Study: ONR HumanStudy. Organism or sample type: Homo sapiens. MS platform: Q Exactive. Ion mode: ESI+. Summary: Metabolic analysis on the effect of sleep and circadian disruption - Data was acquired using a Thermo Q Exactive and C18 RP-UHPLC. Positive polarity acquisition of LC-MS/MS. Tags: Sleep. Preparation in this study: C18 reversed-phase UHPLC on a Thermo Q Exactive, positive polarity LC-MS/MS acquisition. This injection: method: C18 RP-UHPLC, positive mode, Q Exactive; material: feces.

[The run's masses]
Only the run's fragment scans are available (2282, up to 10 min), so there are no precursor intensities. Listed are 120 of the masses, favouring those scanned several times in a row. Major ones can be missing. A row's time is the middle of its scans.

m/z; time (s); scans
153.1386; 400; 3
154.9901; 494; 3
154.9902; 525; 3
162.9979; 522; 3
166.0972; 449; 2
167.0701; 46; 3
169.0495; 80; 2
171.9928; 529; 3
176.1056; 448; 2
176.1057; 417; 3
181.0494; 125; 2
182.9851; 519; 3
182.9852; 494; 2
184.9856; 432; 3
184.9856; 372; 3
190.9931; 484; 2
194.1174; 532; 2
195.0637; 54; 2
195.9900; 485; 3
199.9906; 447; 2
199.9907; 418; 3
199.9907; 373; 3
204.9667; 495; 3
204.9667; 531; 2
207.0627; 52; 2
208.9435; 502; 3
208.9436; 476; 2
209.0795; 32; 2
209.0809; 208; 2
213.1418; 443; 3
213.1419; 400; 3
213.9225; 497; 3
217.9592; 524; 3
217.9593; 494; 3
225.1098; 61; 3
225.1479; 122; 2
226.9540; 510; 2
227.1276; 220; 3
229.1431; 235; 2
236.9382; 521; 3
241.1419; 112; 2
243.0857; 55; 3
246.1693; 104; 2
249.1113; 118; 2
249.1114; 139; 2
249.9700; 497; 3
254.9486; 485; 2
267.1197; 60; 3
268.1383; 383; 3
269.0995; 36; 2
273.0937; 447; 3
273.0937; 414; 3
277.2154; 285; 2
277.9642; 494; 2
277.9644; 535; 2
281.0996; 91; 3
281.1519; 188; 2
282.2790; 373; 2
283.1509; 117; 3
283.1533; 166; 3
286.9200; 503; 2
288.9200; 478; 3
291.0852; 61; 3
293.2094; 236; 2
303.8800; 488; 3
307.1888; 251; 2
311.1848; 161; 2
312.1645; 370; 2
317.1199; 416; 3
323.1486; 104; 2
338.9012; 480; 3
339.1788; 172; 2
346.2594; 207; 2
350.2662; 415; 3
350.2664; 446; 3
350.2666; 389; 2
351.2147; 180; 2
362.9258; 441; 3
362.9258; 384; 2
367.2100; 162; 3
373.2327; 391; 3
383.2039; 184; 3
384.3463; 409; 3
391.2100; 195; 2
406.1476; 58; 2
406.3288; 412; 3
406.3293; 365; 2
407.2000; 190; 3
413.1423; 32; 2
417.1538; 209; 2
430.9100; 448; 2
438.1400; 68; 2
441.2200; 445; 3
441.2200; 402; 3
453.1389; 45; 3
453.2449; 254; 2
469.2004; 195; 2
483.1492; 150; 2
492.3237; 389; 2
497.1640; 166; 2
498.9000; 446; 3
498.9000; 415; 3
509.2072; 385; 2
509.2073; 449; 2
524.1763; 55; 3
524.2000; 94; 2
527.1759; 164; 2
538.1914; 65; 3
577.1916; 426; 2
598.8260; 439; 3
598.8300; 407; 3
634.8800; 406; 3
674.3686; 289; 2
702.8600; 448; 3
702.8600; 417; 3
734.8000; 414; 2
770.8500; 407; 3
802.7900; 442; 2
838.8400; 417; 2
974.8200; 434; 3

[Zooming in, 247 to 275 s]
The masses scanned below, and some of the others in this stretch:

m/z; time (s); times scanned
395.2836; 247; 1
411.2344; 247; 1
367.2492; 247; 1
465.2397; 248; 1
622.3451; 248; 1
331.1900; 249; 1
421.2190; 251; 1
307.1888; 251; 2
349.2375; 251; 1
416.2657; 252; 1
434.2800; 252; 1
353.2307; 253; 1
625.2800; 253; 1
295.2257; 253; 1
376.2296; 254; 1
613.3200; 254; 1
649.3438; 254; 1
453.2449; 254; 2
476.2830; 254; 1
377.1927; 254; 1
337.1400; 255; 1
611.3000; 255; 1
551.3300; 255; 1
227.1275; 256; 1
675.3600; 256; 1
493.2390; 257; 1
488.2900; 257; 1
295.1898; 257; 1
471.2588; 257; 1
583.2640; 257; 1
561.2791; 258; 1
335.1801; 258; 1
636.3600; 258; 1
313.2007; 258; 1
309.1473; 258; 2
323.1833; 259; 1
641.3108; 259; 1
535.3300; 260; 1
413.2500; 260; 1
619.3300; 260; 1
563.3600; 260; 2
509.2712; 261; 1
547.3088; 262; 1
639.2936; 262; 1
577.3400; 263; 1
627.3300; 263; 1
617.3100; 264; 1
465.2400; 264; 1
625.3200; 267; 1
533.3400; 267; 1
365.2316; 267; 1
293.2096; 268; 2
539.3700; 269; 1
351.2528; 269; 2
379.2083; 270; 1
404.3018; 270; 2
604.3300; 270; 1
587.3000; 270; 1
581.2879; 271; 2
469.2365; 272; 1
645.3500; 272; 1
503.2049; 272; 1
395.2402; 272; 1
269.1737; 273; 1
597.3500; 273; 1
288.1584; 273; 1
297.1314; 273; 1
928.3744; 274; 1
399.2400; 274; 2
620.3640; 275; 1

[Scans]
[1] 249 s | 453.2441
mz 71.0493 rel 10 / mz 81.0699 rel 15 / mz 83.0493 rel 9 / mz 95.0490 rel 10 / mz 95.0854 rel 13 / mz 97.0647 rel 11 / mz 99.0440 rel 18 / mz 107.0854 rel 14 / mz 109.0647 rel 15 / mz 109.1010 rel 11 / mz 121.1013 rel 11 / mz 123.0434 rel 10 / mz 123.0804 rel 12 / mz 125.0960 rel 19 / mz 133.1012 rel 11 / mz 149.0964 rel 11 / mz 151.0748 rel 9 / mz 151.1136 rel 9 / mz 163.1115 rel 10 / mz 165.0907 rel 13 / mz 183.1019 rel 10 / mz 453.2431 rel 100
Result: Tentative composition C22H38NaO8+. Another ion of the same compound would help confirm this. Estimated probability 0.54.
Fragment ions: 453.2431: C22H38NaO8+ precursor | 183.1019: C10H15O3+ | 165.0907: C10H13O2+ | 163.1115: C11H15O+ | 151.0748: C9H11O2+ | 149.0964: C10H13O+ | 133.1012: C10H13+ | 123.0434: C7H7O2+ | 121.1013: C9H13+ | 109.1010: C8H13+ | 109.0647: C7H9O+ | 107.0854: C8H11+ | 99.0440: C5H7O2+ | 97.0647: C6H9O+ | 95.0854: C7H11+ | 95.0490: C6H7O+ | 83.0493: C5H7O+ | 81.0699: C6H9+ | 71.0493: C4H7O+

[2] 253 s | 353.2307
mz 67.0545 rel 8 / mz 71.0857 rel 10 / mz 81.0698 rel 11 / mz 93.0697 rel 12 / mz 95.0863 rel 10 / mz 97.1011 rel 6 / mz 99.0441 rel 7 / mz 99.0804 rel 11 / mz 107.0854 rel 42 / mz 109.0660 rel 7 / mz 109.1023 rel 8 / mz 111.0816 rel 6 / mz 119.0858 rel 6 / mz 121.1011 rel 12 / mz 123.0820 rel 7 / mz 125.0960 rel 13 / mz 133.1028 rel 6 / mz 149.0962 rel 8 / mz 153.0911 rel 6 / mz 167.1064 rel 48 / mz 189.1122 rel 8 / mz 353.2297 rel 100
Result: Likely formula C20H32O5 ([M+H]+, ion C20H33O5+). This scan alone may not settle the call. Estimated probability 0.76.
Fragment ions: 353.2297: C20H33O5+ precursor | 189.1122: C9H17O4+ loss of C11H16O | 167.1064: C10H15O2+ loss of C10H18O3 | 153.0911: C9H13O2+ | 149.0962: C10H13O+ | 121.1011: C9H13+ | 119.0858: C9H11+ | 111.0816: C7H11O+ | 109.1023: C8H13+ | 109.0660: C7H9O+ | 107.0854: C8H11+ | 99.0804: C6H11O+ | 99.0441: C5H7O2+ | 97.1011: C7H13+ | 95.0863: C7H11+ | 93.0697: C7H9+ | 81.0698: C6H9+ | 71.0857: C5H11+ | 67.0545: C5H7+

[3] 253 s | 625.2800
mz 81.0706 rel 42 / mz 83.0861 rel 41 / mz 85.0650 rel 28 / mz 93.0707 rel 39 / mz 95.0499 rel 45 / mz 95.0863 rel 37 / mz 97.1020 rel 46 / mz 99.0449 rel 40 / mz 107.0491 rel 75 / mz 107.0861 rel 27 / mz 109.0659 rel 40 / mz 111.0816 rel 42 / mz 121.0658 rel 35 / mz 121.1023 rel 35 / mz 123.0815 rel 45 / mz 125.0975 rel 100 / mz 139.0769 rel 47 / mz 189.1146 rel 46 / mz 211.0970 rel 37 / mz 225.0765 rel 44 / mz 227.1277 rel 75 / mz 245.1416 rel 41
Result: Fragments with one fitting formula: 121.1023 C9H13+, 121.0658 C8H9O+, 111.0816 C7H11O+, 109.0659 C7H9O+, 107.0861 C8H11+, 99.0449 C5H7O2+, 97.1020 C7H13+, 95.0863 C7H11+, 95.0499 C6H7O+, 93.0707 C7H9+, 83.0861 C6H11+, 81.0706 C6H9+. No confident formula. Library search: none.

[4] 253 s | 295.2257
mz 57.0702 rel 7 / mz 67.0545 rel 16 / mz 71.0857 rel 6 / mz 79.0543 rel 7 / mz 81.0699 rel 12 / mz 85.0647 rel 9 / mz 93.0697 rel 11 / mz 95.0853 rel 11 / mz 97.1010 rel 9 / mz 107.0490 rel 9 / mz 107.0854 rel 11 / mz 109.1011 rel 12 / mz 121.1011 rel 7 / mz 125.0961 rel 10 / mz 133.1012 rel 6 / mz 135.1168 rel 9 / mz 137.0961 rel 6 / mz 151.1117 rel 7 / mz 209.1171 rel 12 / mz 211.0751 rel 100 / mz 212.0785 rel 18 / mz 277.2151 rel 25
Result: Likely formula C18H30O3 ([M+H]+, ion C18H31O3+). Some main peaks are unassigned, so the spectrum may be mixed.

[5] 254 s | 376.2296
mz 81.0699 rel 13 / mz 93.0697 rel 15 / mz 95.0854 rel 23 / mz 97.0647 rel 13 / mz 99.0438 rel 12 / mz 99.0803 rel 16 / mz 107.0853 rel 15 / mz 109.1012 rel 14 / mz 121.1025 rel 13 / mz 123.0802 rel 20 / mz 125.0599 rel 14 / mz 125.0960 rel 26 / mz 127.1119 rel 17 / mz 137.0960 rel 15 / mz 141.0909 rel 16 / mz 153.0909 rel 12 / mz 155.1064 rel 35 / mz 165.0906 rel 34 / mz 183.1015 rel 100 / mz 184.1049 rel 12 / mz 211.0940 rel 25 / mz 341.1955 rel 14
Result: Fragments with one fitting formula: 109.1012 C8H13+, 107.0853 C8H11+, 95.0854 C7H11+, 93.0697 C7H9+, 81.0699 C6H9+. No confident formula. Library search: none.

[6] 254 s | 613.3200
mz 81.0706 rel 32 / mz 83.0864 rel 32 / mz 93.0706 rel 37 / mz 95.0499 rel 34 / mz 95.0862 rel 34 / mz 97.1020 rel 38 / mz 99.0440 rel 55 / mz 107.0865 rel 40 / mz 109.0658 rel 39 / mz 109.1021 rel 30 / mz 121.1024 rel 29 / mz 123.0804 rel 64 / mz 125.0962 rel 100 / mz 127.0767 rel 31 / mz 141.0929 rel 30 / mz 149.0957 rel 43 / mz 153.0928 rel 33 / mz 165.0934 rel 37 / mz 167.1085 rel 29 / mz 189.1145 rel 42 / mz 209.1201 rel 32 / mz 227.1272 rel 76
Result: Fragments with one fitting formula: 121.1024 C9H13+, 109.1021 C8H13+, 109.0658 C7H9O+, 107.0865 C8H11+, 97.1020 C7H13+, 95.0862 C7H11+, 95.0499 C6H7O+, 93.0706 C7H9+, 83.0864 C6H11+, 81.0706 C6H9+. No confident formula. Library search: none.

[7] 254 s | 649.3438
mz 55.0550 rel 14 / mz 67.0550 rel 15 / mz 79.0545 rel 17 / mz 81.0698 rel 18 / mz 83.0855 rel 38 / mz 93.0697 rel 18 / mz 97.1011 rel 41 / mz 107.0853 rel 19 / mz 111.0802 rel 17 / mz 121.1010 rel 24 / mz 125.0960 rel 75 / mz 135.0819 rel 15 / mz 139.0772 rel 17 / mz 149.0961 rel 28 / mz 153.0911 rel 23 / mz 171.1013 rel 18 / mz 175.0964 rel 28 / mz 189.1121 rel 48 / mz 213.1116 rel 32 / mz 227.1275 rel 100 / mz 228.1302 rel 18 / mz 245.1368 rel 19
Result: Tentative composition C31H53O14+. Another ion of the same compound would help confirm this. Estimated probability 0.61.
Fragment ions: 245.1368: C12H21O5+ | 227.1275: C12H19O4+ | 213.1116: C11H17O4+ | 189.1121: C9H17O4+ | 175.0964: C8H15O4+ | 171.1013: C9H15O3+ | 153.0911: C9H13O2+ | 149.0961: C10H13O+ | 121.1010: C9H13+ | 111.0802: C7H11O+ | 107.0853: C8H11+ | 97.1011: C7H13+ | 93.0697: C7H9+ | 83.0855: C6H11+ | 81.0698: C6H9+ | 79.0545: C6H7+ | 67.0550: C5H7+ | 55.0550: C4H7+

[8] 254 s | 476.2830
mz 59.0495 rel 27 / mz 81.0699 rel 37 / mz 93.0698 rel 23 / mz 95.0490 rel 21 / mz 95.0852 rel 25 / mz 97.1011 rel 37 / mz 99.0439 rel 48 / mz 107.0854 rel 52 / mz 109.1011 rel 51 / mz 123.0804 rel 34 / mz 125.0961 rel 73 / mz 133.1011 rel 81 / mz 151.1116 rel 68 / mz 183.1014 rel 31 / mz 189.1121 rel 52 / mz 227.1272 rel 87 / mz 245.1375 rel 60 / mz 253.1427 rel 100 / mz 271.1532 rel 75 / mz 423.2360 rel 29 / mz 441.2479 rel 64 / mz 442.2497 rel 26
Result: Likely formula C23H38O9 ([M+NH4]+, ion C23H42NO9+). This scan alone may not settle the call. Estimated probability 0.89.
Fragment ions: 441.2479: C23H37O8+ loss of H2O + NH3 | 423.2360: C23H35O7+ loss of 2 H2O + NH3 | 271.1532: C14H23O5+ | 253.1427: C14H21O4+ | 245.1375: C12H21O5+ | 227.1272: C12H19O4+ | 189.1121: C9H17O4+ | 183.1014: C10H15O3+ | 151.1116: C10H15O+ | 133.1011: C10H13+ | 109.1011: C8H13+ | 107.0854: C8H11+ | 99.0439: C5H7O2+ | 97.1011: C7H13+ | 95.0852: C7H11+ | 95.0490: C6H7O+ | 93.0698: C7H9+ | 81.0699: C6H9+ | 59.0495: C3H7O+

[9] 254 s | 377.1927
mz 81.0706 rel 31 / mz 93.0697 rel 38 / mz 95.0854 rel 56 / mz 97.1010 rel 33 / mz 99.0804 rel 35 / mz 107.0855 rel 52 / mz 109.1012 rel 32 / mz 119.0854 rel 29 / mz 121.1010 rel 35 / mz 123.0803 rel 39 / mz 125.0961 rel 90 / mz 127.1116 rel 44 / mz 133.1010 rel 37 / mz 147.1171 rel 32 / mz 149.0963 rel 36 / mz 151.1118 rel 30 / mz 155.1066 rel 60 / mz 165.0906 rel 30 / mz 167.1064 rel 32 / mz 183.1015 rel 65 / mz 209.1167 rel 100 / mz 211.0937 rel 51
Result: Fragments with one fitting formula: 147.1171 C11H15+, 133.1010 C10H13+, 121.1010 C9H13+, 119.0854 C9H11+, 109.1012 C8H13+, 107.0855 C8H11+, 97.1010 C7H13+, 95.0854 C7H11+, 93.0697 C7H9+, 81.0706 C6H9+. Tentative formulas, best first: C16H29N2O8+, score 0.11. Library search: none.

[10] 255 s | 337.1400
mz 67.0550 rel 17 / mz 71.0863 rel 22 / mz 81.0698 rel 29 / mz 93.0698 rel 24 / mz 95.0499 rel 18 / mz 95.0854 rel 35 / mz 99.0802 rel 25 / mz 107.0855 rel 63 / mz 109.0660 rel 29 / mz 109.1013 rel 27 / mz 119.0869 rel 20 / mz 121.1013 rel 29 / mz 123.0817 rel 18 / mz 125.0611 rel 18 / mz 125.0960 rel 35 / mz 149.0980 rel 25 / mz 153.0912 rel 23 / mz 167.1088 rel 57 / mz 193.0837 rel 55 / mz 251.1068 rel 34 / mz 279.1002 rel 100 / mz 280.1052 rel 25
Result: Tentative composition C19H22NaO4+. Estimated probability 0.57.
Fragment ions: 251.1068: C17H15O2+ | 193.0837: C9H14NaO3+ loss of C10H8O | 153.0912: C9H13O2+ loss of C10H9NaO2 | 121.1013: C9H13+ | 109.1013: C8H13+ | 109.0660: C7H9O+ | 107.0855: C8H11+ | 99.0802: C6H11O+ | 95.0854: C7H11+ | 95.0499: C6H7O+ | 93.0698: C7H9+ | 81.0698: C6H9+ | 71.0863: C5H11+ | 67.0550: C5H7+

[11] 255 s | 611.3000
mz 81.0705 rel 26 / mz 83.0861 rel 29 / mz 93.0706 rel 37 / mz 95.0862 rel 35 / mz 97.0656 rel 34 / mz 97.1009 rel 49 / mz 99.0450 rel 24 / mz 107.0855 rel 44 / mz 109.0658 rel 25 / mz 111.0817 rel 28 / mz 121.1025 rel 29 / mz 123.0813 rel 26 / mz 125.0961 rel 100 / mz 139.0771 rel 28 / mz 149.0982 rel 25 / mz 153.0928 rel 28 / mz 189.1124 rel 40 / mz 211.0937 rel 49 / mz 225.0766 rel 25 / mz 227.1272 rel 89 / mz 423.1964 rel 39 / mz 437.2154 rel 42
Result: Fragments with one fitting formula: 111.0817 C7H11O+, 109.0658 C7H9O+, 107.0855 C8H11+, 99.0450 C5H7O2+, 97.1009 C7H13+, 97.0656 C6H9O+, 95.0862 C7H11+, 93.0706 C7H9+, 83.0861 C6H11+, 81.0705 C6H9+. No confident formula. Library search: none.

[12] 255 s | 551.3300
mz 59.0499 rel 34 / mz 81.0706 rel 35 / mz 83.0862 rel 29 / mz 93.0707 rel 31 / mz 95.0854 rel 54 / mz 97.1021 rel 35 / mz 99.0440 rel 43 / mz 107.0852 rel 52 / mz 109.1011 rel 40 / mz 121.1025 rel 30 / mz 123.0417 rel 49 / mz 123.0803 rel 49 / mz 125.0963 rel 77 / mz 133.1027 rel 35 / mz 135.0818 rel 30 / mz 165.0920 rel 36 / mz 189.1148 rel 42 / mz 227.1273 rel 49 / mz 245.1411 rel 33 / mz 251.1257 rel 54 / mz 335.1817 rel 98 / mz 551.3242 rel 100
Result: Fragments with one fitting formula: 109.1011 C8H13+, 107.0852 C8H11+, 97.1021 C7H13+, 95.0854 C7H11+, 93.0707 C7H9+, 83.0862 C6H11+, 81.0706 C6H9+, 59.0499 C3H7O+. No confident formula. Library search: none.

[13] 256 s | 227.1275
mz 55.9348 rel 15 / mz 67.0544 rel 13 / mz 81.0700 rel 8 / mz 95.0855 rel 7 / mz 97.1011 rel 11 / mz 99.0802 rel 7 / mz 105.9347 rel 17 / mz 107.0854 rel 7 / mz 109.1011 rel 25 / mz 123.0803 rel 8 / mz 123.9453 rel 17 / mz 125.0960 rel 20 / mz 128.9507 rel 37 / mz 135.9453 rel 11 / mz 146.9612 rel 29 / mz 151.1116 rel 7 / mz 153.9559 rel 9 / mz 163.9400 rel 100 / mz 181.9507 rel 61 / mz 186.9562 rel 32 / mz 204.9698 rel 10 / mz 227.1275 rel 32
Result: Tentative composition C12H19O4+. This scan alone may not settle the call. Some main peaks are unassigned, so the spectrum may be mixed.

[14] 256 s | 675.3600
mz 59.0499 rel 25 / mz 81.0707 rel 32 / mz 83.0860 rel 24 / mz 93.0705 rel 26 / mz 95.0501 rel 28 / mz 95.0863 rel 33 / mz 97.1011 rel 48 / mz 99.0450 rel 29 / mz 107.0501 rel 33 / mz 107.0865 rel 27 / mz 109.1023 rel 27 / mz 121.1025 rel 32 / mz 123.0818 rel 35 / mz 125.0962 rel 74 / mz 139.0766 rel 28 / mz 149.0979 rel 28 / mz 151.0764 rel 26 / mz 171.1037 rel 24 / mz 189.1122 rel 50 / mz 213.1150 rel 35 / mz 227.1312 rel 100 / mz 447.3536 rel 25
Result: Fragments with one fitting formula: 151.0764 C9H11O2+, 139.0766 C8H11O2+, 109.1023 C8H13+, 107.0865 C8H11+, 107.0501 C7H7O+, 99.0450 C5H7O2+, 97.1011 C7H13+, 95.0863 C7H11+, 95.0501 C6H7O+, 93.0705 C7H9+, 83.0860 C6H11+, 81.0707 C6H9+, 59.0499 C3H7O+. No confident formula. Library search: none.

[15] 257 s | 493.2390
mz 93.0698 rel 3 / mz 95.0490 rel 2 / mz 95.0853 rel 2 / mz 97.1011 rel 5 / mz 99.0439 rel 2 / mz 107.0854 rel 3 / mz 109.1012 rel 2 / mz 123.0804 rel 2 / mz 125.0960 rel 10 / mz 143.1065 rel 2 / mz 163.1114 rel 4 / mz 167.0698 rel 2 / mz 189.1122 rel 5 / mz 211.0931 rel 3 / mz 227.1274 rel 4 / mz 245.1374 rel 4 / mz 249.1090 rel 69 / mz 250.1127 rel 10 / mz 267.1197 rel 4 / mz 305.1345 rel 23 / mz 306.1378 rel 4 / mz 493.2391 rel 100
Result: Likely formula C24H38O9 ([M+Na]+, ion C24H38NaO9+). Estimated probability 0.86.
Fragment ions: 493.2391: C24H38NaO9+ precursor | 305.1345: C15H22NaO5+ loss of C9H16O4 | 267.1197: C12H20NaO5+ | 249.1090: C12H18NaO4+ | 227.1274: C12H19O4+ | 211.0931: C9H16NaO4+ | 189.1122: C9H17O4+ | 163.1114: C11H15O+ | 107.0854: C8H11+ | 97.1011: C7H13+

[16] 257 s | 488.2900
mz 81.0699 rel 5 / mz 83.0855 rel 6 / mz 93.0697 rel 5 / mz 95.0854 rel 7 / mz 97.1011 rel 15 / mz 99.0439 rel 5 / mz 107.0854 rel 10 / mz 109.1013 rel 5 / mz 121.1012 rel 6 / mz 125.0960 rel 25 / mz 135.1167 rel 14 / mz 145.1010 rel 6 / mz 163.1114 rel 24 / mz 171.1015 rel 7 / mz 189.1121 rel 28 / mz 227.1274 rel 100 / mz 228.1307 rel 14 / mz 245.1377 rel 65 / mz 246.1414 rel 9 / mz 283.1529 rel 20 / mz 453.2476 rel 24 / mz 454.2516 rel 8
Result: Fragments with one fitting formula: 145.1010 C11H13+, 135.1167 C10H15+, 121.1012 C9H13+, 109.1013 C8H13+, 107.0854 C8H11+, 97.1011 C7H13+, 95.0854 C7H11+, 93.0697 C7H9+, 83.0855 C6H11+, 81.0699 C6H9+. No confident formula. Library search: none.

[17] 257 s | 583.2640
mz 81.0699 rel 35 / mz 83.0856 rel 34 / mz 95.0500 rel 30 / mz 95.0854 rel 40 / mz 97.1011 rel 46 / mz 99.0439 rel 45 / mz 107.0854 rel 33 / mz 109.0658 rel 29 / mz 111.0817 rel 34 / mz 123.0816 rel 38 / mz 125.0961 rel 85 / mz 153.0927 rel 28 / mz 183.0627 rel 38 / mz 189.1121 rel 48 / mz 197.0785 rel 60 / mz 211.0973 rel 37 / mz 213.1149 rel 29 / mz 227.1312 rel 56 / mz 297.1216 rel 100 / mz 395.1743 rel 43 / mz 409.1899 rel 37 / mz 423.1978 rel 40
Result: Fragments with one fitting formula: 109.0658 C7H9O+, 107.0854 C8H11+, 97.1011 C7H13+, 95.0854 C7H11+, 95.0500 C6H7O+, 83.0856 C6H11+, 81.0699 C6H9+. No confident formula. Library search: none.

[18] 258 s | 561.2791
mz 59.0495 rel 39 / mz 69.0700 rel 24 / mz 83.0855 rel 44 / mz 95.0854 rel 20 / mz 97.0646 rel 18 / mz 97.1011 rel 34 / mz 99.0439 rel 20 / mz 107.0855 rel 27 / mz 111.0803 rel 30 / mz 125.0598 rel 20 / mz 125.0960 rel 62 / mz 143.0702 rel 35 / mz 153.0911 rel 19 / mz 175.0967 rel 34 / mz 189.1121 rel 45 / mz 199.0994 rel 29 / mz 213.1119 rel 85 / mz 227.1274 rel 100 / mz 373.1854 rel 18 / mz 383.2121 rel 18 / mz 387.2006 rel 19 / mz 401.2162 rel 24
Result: Fragments with one fitting formula: 107.0855 C8H11+, 97.1011 C7H13+, 95.0854 C7H11+, 83.0855 C6H11+, 69.0700 C5H9+, 59.0495 C3H7O+. No confident formula. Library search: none.

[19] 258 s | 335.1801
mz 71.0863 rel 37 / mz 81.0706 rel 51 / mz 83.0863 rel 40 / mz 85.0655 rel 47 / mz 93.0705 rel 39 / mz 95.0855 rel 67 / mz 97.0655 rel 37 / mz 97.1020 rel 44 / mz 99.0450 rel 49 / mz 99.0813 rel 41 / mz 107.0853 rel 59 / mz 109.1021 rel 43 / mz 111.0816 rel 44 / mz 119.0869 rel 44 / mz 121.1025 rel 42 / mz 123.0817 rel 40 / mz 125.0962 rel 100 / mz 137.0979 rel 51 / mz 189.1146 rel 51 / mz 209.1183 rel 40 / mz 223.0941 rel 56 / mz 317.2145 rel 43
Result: Fragments with one fitting formula: 111.0816 C7H11O+, 109.1021 C8H13+, 107.0853 C8H11+, 99.0813 C6H11O+, 99.0450 C5H7O2+, 97.1020 C7H13+, 97.0655 C6H9O+, 95.0855 C7H11+, 93.0705 C7H9+, 85.0655 C5H9O+, 83.0863 C6H11+, 81.0706 C6H9+, 71.0863 C5H11+. No confident formula. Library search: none.

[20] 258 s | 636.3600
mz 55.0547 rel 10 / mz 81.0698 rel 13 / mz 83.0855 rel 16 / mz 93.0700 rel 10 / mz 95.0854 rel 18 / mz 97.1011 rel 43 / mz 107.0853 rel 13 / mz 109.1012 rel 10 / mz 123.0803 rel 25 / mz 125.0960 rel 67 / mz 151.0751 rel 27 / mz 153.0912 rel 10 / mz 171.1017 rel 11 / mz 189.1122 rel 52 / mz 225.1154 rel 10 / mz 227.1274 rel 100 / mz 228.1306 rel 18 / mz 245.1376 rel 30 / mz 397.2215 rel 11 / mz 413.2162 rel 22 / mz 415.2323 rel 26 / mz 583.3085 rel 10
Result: Tentative composition C30H54NO13+.
Fragment ions: 583.3085: C30H47O11+ loss of 2 H2O + NH3 | 415.2323: C21H35O8+ | 413.2162: C21H33O8+ | 397.2215: C21H33O7+ | 245.1376: C12H21O5+ | 227.1274: C12H19O4+ | 189.1122: C9H17O4+ | 171.1017: C9H15O3+ | 153.0912: C9H13O2+ | 151.0751: C9H11O2+ | 109.1012: C8H13+ | 107.0853: C8H11+ | 97.1011: C7H13+ | 95.0854: C7H11+ | 93.0700: C7H9+ | 83.0855: C6H11+ | 81.0698: C6H9+ | 55.0547: C4H7+

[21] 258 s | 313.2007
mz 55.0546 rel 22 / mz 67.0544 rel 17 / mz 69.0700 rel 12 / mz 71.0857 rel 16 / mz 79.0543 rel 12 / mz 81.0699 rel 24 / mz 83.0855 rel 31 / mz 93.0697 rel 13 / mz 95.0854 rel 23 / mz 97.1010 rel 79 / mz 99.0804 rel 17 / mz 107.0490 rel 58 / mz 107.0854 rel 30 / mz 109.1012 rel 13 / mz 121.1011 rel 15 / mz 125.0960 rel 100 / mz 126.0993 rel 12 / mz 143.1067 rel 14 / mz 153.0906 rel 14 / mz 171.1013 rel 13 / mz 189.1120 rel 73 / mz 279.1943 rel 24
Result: Tentative composition C17H29O5+. Estimated probability 0.88.
Fragment ions: 189.1120: C9H17O4+ loss of C8H12O | 171.1013: C9H15O3+ loss of C8H14O2 | 153.0906: C9H13O2+ loss of C8H16O3 | 143.1067: C8H15O2+ loss of C9H14O3 | 121.1011: C9H13+ loss of C8H16O5 | 109.1012: C8H13+ | 107.0854: C8H11+ | 107.0490: C7H7O+ | 99.0804: C6H11O+ | 97.1010: C7H13+ | 95.0854: C7H11+ | 93.0697: C7H9+ | 83.0855: C6H11+ | 81.0699: C6H9+ | 79.0543: C6H7+ | 71.0857: C5H11+ | 69.0700: C5H9+ | 67.0544: C5H7+ | 55.0546: C4H7+

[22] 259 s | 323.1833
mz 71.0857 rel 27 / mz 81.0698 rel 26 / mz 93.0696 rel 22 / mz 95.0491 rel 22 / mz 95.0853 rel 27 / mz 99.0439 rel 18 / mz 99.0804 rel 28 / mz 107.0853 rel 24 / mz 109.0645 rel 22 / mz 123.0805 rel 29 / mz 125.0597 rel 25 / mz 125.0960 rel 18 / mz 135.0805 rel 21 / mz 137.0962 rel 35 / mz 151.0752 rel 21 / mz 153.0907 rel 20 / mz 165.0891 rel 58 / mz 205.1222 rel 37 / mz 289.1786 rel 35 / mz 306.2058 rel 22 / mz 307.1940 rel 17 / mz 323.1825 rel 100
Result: Fragments with one fitting formula: 107.0853 C8H11+, 95.0853 C7H11+, 93.0696 C7H9+, 81.0698 C6H9+, 71.0857 C5H11+. No confident formula. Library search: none.

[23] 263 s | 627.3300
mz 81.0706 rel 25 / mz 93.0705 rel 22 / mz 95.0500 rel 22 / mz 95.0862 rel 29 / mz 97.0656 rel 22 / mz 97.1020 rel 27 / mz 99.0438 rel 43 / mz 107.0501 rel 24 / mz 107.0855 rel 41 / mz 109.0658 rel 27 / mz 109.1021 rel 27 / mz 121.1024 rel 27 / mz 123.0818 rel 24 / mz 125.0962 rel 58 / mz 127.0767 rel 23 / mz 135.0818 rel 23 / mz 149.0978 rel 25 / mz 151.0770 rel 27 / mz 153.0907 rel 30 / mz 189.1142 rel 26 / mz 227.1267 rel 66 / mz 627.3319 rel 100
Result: Fragments with one fitting formula: 121.1024 C9H13+, 109.1021 C8H13+, 109.0658 C7H9O+, 107.0855 C8H11+, 107.0501 C7H7O+, 97.1020 C7H13+, 97.0656 C6H9O+, 95.0862 C7H11+, 95.0500 C6H7O+, 93.0705 C7H9+, 81.0706 C6H9+. No confident formula. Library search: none.

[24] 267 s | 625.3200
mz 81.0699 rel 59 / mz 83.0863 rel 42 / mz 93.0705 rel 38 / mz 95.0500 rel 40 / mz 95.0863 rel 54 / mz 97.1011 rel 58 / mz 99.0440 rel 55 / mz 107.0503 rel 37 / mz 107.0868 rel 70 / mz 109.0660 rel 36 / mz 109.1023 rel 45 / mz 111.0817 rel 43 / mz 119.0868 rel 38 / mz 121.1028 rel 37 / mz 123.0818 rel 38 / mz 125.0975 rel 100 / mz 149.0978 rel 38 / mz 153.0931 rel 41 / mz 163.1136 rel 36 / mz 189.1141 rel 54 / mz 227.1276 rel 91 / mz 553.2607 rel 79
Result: Tentative composition C30H50NaO12+. Another ion of the same compound would help confirm this. Estimated probability 0.63.
Fragment ions: 227.1276: C12H19O4+ | 109.1023: C8H13+ | 109.0660: C7H9O+ | 107.0868: C8H11+ | 107.0503: C7H7O+ | 99.0440: C5H7O2+ | 97.1011: C7H13+ | 95.0863: C7H11+ | 95.0500: C6H7O+ | 93.0705: C7H9+ | 83.0863: C6H11+ | 81.0699: C6H9+

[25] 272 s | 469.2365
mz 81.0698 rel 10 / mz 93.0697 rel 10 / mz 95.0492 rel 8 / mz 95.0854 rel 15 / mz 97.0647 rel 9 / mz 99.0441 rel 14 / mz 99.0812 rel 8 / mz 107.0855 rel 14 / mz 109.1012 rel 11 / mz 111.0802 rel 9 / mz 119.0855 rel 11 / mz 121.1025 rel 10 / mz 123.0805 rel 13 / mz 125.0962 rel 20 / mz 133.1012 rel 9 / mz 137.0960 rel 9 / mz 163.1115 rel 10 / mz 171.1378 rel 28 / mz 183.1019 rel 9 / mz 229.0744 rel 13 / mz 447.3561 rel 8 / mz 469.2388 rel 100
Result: Likely formula C22H38O9 ([M+Na]+, ion C22H38NaO9+). This scan alone may not settle the call. Estimated probability 0.75.
Fragment ions: 469.2388: C22H38NaO9+ precursor | 183.1019: C10H15O3+ | 171.1378: C10H19O2+ | 163.1115: C11H15O+ | 137.0960: C9H13O+ | 133.1012: C10H13+ | 119.0855: C9H11+ | 111.0802: C7H11O+ | 109.1012: C8H13+ | 107.0855: C8H11+ | 99.0812: C6H11O+ | 99.0441: C5H7O2+ | 97.0647: C6H9O+ | 95.0854: C7H11+ | 95.0492: C6H7O+ | 93.0697: C7H9+ | 81.0698: C6H9+

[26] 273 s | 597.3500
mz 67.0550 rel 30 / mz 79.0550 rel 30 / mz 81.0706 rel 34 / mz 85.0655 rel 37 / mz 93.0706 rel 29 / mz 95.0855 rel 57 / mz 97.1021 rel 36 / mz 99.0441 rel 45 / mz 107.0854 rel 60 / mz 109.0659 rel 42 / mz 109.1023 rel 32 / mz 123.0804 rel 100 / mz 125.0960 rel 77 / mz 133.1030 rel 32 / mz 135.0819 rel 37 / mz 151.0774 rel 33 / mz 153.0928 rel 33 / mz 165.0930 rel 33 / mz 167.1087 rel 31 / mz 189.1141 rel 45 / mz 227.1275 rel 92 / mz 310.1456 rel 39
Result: Fragments with one fitting formula: 109.1023 C8H13+, 109.0659 C7H9O+, 107.0854 C8H11+, 97.1021 C7H13+, 95.0855 C7H11+, 93.0706 C7H9+, 85.0655 C5H9O+, 81.0706 C6H9+, 79.0550 C6H7+, 67.0550 C5H7+. No confident formula. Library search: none.

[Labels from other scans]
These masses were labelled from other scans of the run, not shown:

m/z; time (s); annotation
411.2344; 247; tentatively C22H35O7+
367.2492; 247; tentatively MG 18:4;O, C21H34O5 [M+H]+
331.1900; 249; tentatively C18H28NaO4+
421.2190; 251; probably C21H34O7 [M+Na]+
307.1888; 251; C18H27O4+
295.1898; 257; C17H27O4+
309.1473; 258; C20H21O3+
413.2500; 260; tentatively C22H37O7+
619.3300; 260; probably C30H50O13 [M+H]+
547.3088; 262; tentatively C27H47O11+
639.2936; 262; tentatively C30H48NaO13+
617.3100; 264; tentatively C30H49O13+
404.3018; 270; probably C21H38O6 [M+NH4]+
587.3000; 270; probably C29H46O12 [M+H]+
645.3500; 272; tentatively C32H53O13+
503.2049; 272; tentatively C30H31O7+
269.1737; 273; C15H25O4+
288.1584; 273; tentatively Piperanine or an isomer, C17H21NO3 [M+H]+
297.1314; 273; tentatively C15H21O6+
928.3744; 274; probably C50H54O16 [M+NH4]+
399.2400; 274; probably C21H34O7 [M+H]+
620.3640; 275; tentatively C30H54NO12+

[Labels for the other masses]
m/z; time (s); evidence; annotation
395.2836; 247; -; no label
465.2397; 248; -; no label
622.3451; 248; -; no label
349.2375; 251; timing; probably [M+H-H2O]+ of the molecule that gives 367.2492 (tentatively MG 18:4;O)
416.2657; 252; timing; probably [M+NH4]+ of the molecule that gives 421.2190 (C21H34O7)
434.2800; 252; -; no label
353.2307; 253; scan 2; probably C20H32O5 [M+H]+
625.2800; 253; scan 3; no label
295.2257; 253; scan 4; probably C18H30O3 [M+H]+ (the spectrum may be mixed)
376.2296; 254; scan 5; no label
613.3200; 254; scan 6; no label
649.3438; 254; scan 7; tentatively C31H53O14+
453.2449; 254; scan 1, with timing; tentatively C22H38NaO8+, though it may just be [M+H-H2O]+ of the molecule that gives 493.2390 (C24H38O9)
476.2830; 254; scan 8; probably C23H38O9 [M+NH4]+
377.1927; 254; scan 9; no label
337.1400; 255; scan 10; tentatively C19H22NaO4+
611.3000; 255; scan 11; no label
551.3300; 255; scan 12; no label
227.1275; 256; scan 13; tentatively C12H19O4+ (the spectrum may be mixed)
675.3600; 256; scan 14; no label
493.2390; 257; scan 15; probably C24H38O9 [M+Na]+
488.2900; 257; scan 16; no label
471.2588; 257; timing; probably [M+H]+ of the molecule that gives 493.2390 (C24H38O9)
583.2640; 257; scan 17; no label
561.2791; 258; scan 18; no label
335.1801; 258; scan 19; no label
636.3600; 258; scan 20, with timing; probably [M+NH4]+ of the molecule that gives 619.3300 (C30H50O13)
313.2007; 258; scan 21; tentatively C17H29O5+
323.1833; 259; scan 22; no label
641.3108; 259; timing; probably [M+Na]+ of the molecule that gives 619.3300 (C30H50O13)
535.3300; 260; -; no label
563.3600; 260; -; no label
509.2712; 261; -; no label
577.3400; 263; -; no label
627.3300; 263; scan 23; no label
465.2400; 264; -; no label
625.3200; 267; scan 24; tentatively C30H50NaO12+
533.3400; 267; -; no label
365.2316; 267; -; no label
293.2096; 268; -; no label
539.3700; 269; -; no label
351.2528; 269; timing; probably [M+H-2H2O]+ of the molecule that gives 404.3018 (C21H38O6)
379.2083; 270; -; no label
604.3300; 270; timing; probably [M+NH4]+ of the molecule that gives 587.3000 (C29H46O12)
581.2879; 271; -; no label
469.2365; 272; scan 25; probably C22H38O9 [M+Na]+
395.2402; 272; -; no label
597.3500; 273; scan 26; no label

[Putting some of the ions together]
- At 247 s, 2 masses probably come from one molecule, tentatively MG 18:4;O (C21H34O5): 367.2492 [M+H]+ and 349.2375 [M+H-H2O]+.
- At 251 s, 2 masses probably come from one molecule, C21H34O7: 421.2190 [M+Na]+ and 416.2657 [M+NH4]+.
- At 257 s, 2 masses probably come from one molecule, C24H38O9: 493.2390 [M+Na]+ and 471.2588 [M+H]+.
- At 260 s, 3 masses probably come from one molecule, C30H50O13: 619.3300 [M+H]+, 641.3108 [M+Na]+ and 636.3600 [M+NH4]+.
- At 270 s, 2 masses probably come from one molecule, C21H38O6: 404.3018 [M+NH4]+ and 351.2528 [M+H-2H2O]+.
- At 270 s, 2 masses probably come from one molecule, C29H46O12: 587.3000 [M+H]+ and 604.3300 [M+NH4]+.